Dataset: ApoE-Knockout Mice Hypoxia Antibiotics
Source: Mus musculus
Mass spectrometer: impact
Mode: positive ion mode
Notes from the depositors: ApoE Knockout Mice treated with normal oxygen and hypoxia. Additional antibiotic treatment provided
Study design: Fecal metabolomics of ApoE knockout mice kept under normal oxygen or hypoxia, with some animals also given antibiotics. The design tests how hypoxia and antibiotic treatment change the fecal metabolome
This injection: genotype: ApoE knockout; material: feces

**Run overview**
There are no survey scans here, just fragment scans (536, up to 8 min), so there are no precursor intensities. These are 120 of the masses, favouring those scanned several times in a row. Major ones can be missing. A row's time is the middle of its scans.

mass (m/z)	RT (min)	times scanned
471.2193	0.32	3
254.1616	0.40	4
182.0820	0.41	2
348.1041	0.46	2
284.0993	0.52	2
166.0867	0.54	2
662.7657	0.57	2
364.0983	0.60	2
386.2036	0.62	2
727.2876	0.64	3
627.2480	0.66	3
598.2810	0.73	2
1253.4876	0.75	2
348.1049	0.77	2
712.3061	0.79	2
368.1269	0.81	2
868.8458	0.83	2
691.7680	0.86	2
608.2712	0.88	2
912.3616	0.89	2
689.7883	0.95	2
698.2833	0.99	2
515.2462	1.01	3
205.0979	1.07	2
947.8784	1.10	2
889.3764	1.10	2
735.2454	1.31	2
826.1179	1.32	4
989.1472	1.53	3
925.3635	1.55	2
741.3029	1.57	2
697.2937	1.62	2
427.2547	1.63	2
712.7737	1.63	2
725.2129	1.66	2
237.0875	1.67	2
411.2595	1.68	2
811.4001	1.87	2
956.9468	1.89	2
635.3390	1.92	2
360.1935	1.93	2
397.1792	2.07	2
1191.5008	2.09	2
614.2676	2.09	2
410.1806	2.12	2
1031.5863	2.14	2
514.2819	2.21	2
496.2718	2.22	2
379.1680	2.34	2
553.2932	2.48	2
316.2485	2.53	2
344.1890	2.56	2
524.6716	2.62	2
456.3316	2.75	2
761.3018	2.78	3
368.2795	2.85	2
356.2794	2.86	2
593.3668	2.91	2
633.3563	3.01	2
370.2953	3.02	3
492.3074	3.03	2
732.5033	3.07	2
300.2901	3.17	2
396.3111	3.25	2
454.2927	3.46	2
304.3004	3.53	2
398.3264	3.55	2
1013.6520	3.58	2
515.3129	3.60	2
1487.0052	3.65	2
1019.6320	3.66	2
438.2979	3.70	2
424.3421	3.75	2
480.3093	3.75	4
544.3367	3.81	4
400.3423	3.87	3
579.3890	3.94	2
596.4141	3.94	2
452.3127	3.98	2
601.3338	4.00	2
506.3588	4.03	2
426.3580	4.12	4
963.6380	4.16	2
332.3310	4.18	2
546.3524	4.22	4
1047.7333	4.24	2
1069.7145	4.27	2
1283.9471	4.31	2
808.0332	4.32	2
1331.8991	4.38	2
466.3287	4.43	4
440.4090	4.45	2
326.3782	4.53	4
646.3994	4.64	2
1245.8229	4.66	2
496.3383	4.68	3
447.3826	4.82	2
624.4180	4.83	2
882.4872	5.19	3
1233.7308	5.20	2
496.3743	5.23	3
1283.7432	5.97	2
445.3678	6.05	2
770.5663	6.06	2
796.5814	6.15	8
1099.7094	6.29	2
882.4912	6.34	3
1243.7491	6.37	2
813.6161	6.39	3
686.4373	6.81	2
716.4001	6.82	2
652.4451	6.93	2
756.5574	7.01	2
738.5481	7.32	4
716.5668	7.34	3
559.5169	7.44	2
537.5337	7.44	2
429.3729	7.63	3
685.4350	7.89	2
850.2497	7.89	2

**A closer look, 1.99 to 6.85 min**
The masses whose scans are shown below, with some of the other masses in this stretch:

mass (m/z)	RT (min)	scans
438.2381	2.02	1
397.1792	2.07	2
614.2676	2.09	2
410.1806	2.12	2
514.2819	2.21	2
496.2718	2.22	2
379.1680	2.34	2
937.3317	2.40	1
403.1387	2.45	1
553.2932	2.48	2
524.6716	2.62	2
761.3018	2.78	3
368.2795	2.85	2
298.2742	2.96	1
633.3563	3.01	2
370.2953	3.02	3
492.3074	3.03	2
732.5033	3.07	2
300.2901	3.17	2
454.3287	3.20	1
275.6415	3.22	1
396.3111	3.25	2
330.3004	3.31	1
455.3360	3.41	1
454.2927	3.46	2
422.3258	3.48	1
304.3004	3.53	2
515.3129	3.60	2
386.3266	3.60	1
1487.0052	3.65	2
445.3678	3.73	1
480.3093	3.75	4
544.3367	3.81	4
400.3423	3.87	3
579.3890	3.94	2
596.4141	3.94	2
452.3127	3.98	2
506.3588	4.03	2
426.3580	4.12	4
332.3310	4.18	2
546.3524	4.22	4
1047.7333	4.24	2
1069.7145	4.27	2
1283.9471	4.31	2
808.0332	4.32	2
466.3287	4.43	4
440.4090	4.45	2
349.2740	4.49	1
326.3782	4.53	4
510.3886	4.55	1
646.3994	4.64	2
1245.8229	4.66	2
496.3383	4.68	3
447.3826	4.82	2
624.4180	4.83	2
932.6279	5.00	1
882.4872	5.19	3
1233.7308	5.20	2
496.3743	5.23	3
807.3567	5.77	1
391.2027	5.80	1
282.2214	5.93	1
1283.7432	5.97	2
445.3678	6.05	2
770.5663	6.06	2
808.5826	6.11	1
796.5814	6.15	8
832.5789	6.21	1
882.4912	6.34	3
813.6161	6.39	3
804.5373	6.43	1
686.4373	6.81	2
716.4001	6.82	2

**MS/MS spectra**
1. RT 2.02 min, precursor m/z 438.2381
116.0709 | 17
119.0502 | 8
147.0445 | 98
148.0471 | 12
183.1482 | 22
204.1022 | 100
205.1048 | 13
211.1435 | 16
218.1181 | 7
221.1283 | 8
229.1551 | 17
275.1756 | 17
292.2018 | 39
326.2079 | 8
[M+H]+ of C25H31N3O4. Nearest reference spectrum Dicoumaroyl Spermidine, O=C(C=Cc1ccc(O)cc1)NCCCCNCCCNC(=O)C=Cc1ccc(O)cc1; the fit is partial, so an isomer is as likely.
Annotated peaks:
119.0502 C8H7O+
147.0445 C9H7O2+
204.1022 C12H14NO2+
221.1283 C12H17N2O2+
275.1756 C16H23N2O2+
292.2018 C16H26N3O2+

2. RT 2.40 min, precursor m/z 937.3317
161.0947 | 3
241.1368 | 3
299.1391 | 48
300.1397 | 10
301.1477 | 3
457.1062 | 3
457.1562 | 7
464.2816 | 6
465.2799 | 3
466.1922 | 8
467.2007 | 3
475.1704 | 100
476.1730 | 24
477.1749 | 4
Tentatively Bilirubin diglucuronide, C=CC1=C(C)C(=Cc2[nH]c(Cc3[nH]c(C=C4NC(=O)C(C)=C4C=C)c(C)c3CCC(=O)OC3OC(C(=O)O)C(O)C(O)C3O)c(CCC(=O)OC3OC(C(=O)O)C(O)C(O)C3O)c2C)NC1=O or a related isomer (C45H52N4O18, [M+H]+). (p = 0.52). Class: Tetrapyrroles and derivatives.
Structure candidates for C45H52N4O18 [M+H]+, most likely first:
Bilirubin diglucuronide, C=CC1=C(C)C(=Cc2[nH]c(Cc3[nH]c(C=C4NC(=O)C(C)=C4C=C)c(C)c3CCC(=O)OC3OC(C(=O)O)C(O)C(O)C3O)c(CCC(=O)OC3OC(C(=O)O)C(O)C(O)C3O)c2C)NC1=O, p=30%
C=CC1=C(C)C(OC(=O)C2OC(O)C(O)C(O)C2O)=NC1=Cc1[nH]c(Cc2[nH]c(C=C3N=C(OC(=O)C4OC(O)C(O)C(O)C4O)C(C=C)=C3C)c(C)c2CCC(=O)O)c(CCC(=O)O)c1C, p=4%
none of these, p=66%
Annotated peaks:
299.1391 C17H19N2O3+
464.2816 C29H38NO4+

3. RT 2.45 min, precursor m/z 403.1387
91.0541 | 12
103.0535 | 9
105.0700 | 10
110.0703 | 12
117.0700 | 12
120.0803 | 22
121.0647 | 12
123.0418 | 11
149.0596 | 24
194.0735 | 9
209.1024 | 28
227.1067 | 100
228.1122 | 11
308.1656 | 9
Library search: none. Formula: undetermined. Precursor loses C6H8O6 to 227.1067. Small ions: 120.0803 C8H10N+, 117.0700 C9H9+, 105.0700 C8H9+, 91.0541 C7H7+. Possible markers: 120.0803 (phenylalanine immonium).

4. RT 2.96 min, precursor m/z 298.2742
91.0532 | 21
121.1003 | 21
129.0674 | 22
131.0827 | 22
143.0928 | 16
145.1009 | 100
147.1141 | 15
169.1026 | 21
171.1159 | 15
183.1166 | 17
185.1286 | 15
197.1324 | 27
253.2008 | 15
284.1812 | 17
Likely formula C18H35NO2 ([M+H]+, ion C18H36NO2+). Much of the strong signal is not assigned to this ion.

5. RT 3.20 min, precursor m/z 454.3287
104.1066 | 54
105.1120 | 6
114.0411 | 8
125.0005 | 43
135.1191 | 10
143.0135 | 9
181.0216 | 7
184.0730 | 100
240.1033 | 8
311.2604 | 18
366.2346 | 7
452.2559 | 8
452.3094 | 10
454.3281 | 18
Likely the lipid LPC O-14:0 (C22H48NO6P, [M+H]+). (p = 0.73).
Annotated peaks:
104.1066 C5H14NO+
125.0005 C2H6O4P+
184.0730 C5H15NO4P+
311.2604 C19H35O3+
454.3281 C22H49NO6P+ precursor

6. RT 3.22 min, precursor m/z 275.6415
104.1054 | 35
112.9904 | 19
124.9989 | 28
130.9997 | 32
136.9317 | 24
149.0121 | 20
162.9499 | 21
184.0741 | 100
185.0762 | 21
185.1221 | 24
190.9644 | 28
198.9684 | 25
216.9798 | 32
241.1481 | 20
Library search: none. Formula: undetermined.

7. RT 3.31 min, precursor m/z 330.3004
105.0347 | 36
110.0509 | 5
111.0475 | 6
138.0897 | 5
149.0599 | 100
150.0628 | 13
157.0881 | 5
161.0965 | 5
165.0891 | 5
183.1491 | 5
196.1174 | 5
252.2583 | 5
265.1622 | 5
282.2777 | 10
Ion formula probably C19H40NO3+.

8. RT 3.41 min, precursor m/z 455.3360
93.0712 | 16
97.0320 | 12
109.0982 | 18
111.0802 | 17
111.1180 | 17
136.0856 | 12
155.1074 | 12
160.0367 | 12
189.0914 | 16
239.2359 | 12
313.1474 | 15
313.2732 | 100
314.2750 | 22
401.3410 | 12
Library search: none. Formula: undetermined. Small ions: 155.1074 C9H15O2+, 111.1180 C8H15+.

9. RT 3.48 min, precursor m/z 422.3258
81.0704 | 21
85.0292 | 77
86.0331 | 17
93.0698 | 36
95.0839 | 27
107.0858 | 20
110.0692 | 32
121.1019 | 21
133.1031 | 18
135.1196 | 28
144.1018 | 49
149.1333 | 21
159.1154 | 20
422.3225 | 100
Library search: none. Formula candidates: C25H44NO4+ 0.54. If C25H44NO4+: fragments: 149.1333 C11H17+, 144.1018 C7H14NO2+, 121.1019 C9H13+, 107.0858 C8H11+, 93.0698 C7H9+, 85.0292 C4H5O2+, 81.0704 C6H9+.

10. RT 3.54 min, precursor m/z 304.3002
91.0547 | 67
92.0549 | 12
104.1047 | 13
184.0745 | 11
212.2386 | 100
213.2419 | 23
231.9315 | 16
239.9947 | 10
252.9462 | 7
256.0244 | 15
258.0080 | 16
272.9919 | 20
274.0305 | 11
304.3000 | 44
Tentatively Benzododecinium, CCCCCCCCCCCC[N+](C)(C)Cc1ccccc1 or a related isomer (C21H38N, [M]+). (p = 0.58). Class: Benzene and substituted derivatives.
Annotated peaks:
91.0547 C7H7+
212.2386 C14H30N+ (loss of C7H8)
304.3000 C21H38N+ precursor

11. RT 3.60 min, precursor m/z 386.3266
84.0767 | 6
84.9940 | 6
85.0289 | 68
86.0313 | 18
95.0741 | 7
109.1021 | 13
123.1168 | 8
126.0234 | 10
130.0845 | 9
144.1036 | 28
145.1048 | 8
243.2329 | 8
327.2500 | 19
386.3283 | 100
Ion formula probably C22H44NO4+. (p = 0.80). Class: Fatty Acyls.
Annotated peaks:
85.0289 C4H5O2+
109.1021 C8H13+
123.1168 C9H15+
243.2329 C15H31O2+
386.3283 C22H44NO4+ precursor

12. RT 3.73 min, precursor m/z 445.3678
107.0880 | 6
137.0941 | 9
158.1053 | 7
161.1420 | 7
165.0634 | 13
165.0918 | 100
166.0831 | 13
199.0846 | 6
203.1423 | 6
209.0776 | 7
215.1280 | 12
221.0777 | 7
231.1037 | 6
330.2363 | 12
Ion formula probably C29H49O3+. (p = 0.80).
Annotated peaks:
165.0918 C10H13O2+
203.1423 C14H19O+

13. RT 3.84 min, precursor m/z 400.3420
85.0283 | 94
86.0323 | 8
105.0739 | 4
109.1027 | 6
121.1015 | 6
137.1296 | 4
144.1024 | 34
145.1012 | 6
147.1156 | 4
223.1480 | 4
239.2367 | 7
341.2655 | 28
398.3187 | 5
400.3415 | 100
The ion is C23H46NO4+. This scan alone may not settle the call. (p = 0.98).
Annotated peaks:
85.0283 C4H5O2+
121.1015 C9H13+
144.1024 C7H14NO2+
145.1012 C11H13+
239.2367 C16H31O+
400.3415 C23H46NO4+ precursor

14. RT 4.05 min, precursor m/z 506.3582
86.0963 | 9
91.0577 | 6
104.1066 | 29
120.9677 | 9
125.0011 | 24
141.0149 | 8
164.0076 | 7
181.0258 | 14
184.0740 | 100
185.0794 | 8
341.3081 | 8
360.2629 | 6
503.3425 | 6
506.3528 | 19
Tentatively the lipid LPC O-18:2 (C26H52NO6P, [M+H]+). (p = 0.51).
Annotated peaks:
86.0963 C5H12N+
104.1066 C5H14NO+
125.0011 C2H6O4P+
181.0258 C5H10O5P+
184.0740 C5H15NO4P+

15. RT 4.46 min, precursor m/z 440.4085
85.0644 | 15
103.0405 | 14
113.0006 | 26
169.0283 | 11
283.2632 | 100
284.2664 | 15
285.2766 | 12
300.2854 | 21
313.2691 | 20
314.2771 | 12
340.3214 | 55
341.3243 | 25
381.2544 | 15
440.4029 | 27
Ion formula probably C27H54NO3+.

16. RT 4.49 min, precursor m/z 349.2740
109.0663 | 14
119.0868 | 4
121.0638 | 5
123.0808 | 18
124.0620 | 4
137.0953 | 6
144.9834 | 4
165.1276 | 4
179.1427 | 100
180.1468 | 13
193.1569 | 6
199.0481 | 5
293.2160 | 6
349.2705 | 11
The ion is C22H37O3+. This scan alone may not settle the call. (p = 0.96).
Structure candidates for C22H36O3 [M+H]+, most likely first:
12,15-Epoxy-13,14-dimethyleicosa-10,12,14-trienoic acid, CCCCCc1oc(C=CCCCCCCCCC(=O)O)c(C)c1C, p=19%
CCCC=Cc1oc(CCCCCCCCCCC(=O)O)c(C)c1C, p=11%
none of these, p=70%
Annotated peaks:
119.0868 C9H11+
123.0808 C8H11O+
179.1427 C12H19O+
349.2705 C22H37O3+ precursor

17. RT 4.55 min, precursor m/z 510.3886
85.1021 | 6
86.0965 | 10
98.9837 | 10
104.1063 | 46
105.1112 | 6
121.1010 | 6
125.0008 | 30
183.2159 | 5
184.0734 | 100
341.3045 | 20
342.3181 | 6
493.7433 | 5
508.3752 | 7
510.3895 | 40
Likely the lipid LPC O-18:0 (C26H56NO6P, [M+H]+). (p = 0.71).
Annotated peaks:
85.1021 C6H13+
86.0965 C5H12N+
98.9837 H4O4P+
104.1063 C5H14NO+
121.1010 C9H13+
125.0008 C2H6O4P+
184.0734 C5H15NO4P+
341.3045 C21H41O3+
342.3181 C24H40N+
510.3895 C26H57NO6P+ precursor

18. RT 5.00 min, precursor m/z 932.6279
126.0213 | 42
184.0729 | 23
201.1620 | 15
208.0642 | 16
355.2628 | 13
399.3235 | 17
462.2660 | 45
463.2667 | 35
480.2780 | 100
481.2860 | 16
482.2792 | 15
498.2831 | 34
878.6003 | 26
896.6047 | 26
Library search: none. Formula: undetermined. Precursor loses 3 H2O to 878.6003.

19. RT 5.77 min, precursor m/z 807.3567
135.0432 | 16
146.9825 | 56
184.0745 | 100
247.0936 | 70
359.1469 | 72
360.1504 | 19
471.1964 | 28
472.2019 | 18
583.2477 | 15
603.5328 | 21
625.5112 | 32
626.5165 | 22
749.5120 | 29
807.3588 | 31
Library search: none. Formula: undetermined.

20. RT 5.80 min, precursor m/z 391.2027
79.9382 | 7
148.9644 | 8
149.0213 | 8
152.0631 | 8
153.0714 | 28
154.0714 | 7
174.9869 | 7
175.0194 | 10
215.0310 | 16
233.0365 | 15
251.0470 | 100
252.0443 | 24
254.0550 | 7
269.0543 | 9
Likely formula C22H31O4P ([M+H]+, ion C22H32O4P+). (p = 0.91). Class: Organic phosphoric acids and derivatives. This scan alone may not settle the call.
Annotated peaks:
233.0365 C12H10O3P+
251.0470 C12H12O4P+

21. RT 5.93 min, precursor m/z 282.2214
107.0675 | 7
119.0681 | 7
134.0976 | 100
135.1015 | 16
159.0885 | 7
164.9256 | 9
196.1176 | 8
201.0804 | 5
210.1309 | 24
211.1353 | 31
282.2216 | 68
Likely formula C20H27N ([M+H]+, ion C20H28N+). (p = 0.92). Class: Benzene and substituted derivatives. This scan alone may not settle the call.
Structure candidates for C20H27N [M+H]+, most likely first:
N-phenyl-4-(2,4,4-trimethylpentan-2-yl)aniline, CC(C)(C)CC(C)(C)c1ccc(Nc2ccccc2)cc1, p=29%
DBDPA, CC(C)(C)c1ccc(Nc2ccc(C(C)(C)C)cc2)cc1, p=3%
none of these, p=68%
Annotated peaks:
134.0976 C9H12N+
211.1353 C15H17N+•
282.2216 C20H28N+ precursor

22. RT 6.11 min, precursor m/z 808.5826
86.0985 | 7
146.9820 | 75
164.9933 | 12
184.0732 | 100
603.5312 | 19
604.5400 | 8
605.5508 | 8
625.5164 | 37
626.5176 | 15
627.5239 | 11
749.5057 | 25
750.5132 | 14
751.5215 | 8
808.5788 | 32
The ion is C44H84NNaO8P+. This scan alone may not settle the call. (p = 0.94).
Annotated peaks:
146.9820 C2H5NaO4P+
164.9933 C2H7NaO5P+
808.5788 C44H84NNaO8P+ precursor

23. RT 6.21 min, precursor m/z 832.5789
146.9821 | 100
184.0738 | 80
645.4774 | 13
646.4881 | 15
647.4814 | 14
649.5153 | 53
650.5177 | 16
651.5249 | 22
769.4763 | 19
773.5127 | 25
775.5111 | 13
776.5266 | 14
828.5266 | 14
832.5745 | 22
Ion formula probably C46H84NNaO8P+. (p = 0.60).
Annotated peaks:
146.9821 C2H5NaO4P+
773.5127 C43H75NaO8P+ (loss of C3H9N)
775.5111 C42H75NNaO8P+•
776.5266 C42H76NNaO8P+ (loss of C4H8)

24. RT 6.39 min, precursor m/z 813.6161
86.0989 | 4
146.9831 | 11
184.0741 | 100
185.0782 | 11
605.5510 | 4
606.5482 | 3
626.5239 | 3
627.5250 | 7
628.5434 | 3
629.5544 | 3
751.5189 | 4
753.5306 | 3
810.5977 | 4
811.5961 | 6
Ion formula probably C45H86N2O8P+. This scan alone may not settle the call. (p = 0.79).
Annotated peaks:
184.0741 C5H15NO4P+

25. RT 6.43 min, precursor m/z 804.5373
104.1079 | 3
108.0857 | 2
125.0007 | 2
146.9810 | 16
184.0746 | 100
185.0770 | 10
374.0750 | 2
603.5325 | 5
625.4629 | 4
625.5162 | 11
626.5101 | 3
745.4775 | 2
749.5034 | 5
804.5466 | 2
Likely formula C42H78NO11P ([M+H]+, ion C42H79NO11P+). This scan alone may not settle the call. (p = 0.71).
Structure candidates for C42H78NO11P [M+H]+, most likely first:
CCCCCCCCCCCCCC(=O)OCC(COP(=O)([O-])OCC[N+](C)(C)C)OC(=O)CCCC=CCC1C(O)CC(O)C1C=CC(O)CCCCC, p=6%
CCCCCCCCCCCCCC(=O)OC(COC(=O)CCCC=CCC1C(O)CC(O)C1C=CC(O)CCCCC)COP(=O)([O-])OCC[N+](C)(C)C, p=4%
none of these, p=90%
Annotated peaks:
146.9810 C3HNO6+•
184.0746 C5H15NO4P+
603.5325 C39H71O4+
804.5466 C42H79NO11P+ precursor

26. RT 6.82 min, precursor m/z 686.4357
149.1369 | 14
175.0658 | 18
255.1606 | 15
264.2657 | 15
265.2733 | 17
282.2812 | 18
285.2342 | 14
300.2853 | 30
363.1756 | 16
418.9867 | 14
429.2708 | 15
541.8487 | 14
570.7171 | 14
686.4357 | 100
Ion formula probably C36H65NO9P+. This scan alone may not settle the call.

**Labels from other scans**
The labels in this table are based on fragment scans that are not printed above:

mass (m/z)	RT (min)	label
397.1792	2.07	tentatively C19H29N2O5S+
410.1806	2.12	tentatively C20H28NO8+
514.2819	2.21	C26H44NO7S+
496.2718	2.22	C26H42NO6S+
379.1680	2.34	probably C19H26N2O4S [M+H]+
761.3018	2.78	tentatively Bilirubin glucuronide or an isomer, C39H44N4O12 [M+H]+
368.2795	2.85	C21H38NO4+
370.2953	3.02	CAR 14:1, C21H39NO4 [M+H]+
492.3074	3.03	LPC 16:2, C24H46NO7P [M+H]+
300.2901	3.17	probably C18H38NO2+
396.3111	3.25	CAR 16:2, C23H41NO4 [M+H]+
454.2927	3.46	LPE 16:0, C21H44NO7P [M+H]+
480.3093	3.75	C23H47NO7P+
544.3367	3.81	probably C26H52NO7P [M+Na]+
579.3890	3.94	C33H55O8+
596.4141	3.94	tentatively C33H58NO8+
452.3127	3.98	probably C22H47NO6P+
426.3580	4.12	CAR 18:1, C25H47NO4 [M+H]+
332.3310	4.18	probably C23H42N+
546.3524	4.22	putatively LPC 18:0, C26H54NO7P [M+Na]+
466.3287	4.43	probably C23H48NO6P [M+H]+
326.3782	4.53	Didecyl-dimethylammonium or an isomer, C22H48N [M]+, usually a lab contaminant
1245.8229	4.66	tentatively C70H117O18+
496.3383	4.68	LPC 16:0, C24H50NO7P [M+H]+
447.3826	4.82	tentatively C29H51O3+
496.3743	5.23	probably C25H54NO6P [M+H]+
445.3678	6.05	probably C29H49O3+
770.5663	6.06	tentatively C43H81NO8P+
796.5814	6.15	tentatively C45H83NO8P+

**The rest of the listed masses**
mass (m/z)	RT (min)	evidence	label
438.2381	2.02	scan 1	tentatively Dicoumaroyl Spermidine or an isomer, C25H31N3O4 [M+H]+
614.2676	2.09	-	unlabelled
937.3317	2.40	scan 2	tentatively Bilirubin diglucuronide or an isomer, C45H52N4O18 [M+H]+
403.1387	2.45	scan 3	unlabelled
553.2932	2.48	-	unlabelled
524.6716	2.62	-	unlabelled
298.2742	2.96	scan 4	probably C18H35NO2 [M+H]+ (the spectrum may be mixed)
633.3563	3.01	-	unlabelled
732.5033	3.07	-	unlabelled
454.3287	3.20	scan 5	likely LPC O-14:0, C22H48NO6P [M+H]+
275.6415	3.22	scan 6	unlabelled
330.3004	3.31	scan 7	tentatively C19H40NO3+
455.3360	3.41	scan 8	unlabelled
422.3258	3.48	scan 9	unlabelled
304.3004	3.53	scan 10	tentatively Benzododecinium or an isomer, C21H38N [M]+, usually a lab contaminant
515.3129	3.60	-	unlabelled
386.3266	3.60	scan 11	tentatively C22H44NO4+
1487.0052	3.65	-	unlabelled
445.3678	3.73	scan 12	tentatively C29H49O3+
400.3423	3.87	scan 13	probably C23H46NO4+
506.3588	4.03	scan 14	tentatively LPC O-18:2, C26H52NO6P [M+H]+
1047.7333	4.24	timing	probably [2M+H]+ of the molecule that gives 546.3524 (putatively LPC 18:0)
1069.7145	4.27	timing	probably [2M+Na]+ of the molecule that gives 546.3524 (putatively LPC 18:0)
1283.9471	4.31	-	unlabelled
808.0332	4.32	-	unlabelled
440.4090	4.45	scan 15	tentatively C27H54NO3+
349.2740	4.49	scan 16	probably C22H37O3+
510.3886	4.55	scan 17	likely LPC O-18:0, C26H56NO6P [M+H]+
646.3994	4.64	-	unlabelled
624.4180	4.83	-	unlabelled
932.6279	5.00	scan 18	unlabelled
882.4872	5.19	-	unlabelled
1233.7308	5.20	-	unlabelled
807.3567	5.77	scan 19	unlabelled
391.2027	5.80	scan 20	probably C22H31O4P [M+H]+
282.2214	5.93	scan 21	probably C20H27N [M+H]+
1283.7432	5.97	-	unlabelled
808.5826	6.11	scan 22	probably C44H84NNaO8P+
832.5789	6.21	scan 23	tentatively C46H84NNaO8P+
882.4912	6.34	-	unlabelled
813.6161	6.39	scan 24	tentatively C45H86N2O8P+
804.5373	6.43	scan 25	probably C42H78NO11P [M+H]+
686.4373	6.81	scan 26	tentatively C36H65NO9P+
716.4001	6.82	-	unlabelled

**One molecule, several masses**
- At 4.22 min, 3 masses probably come from one molecule, putatively LPC 18:0 (C26H54NO7P): 546.3524 [M+Na]+, 1047.7333 [2M+H]+ and 1069.7145 [2M+Na]+.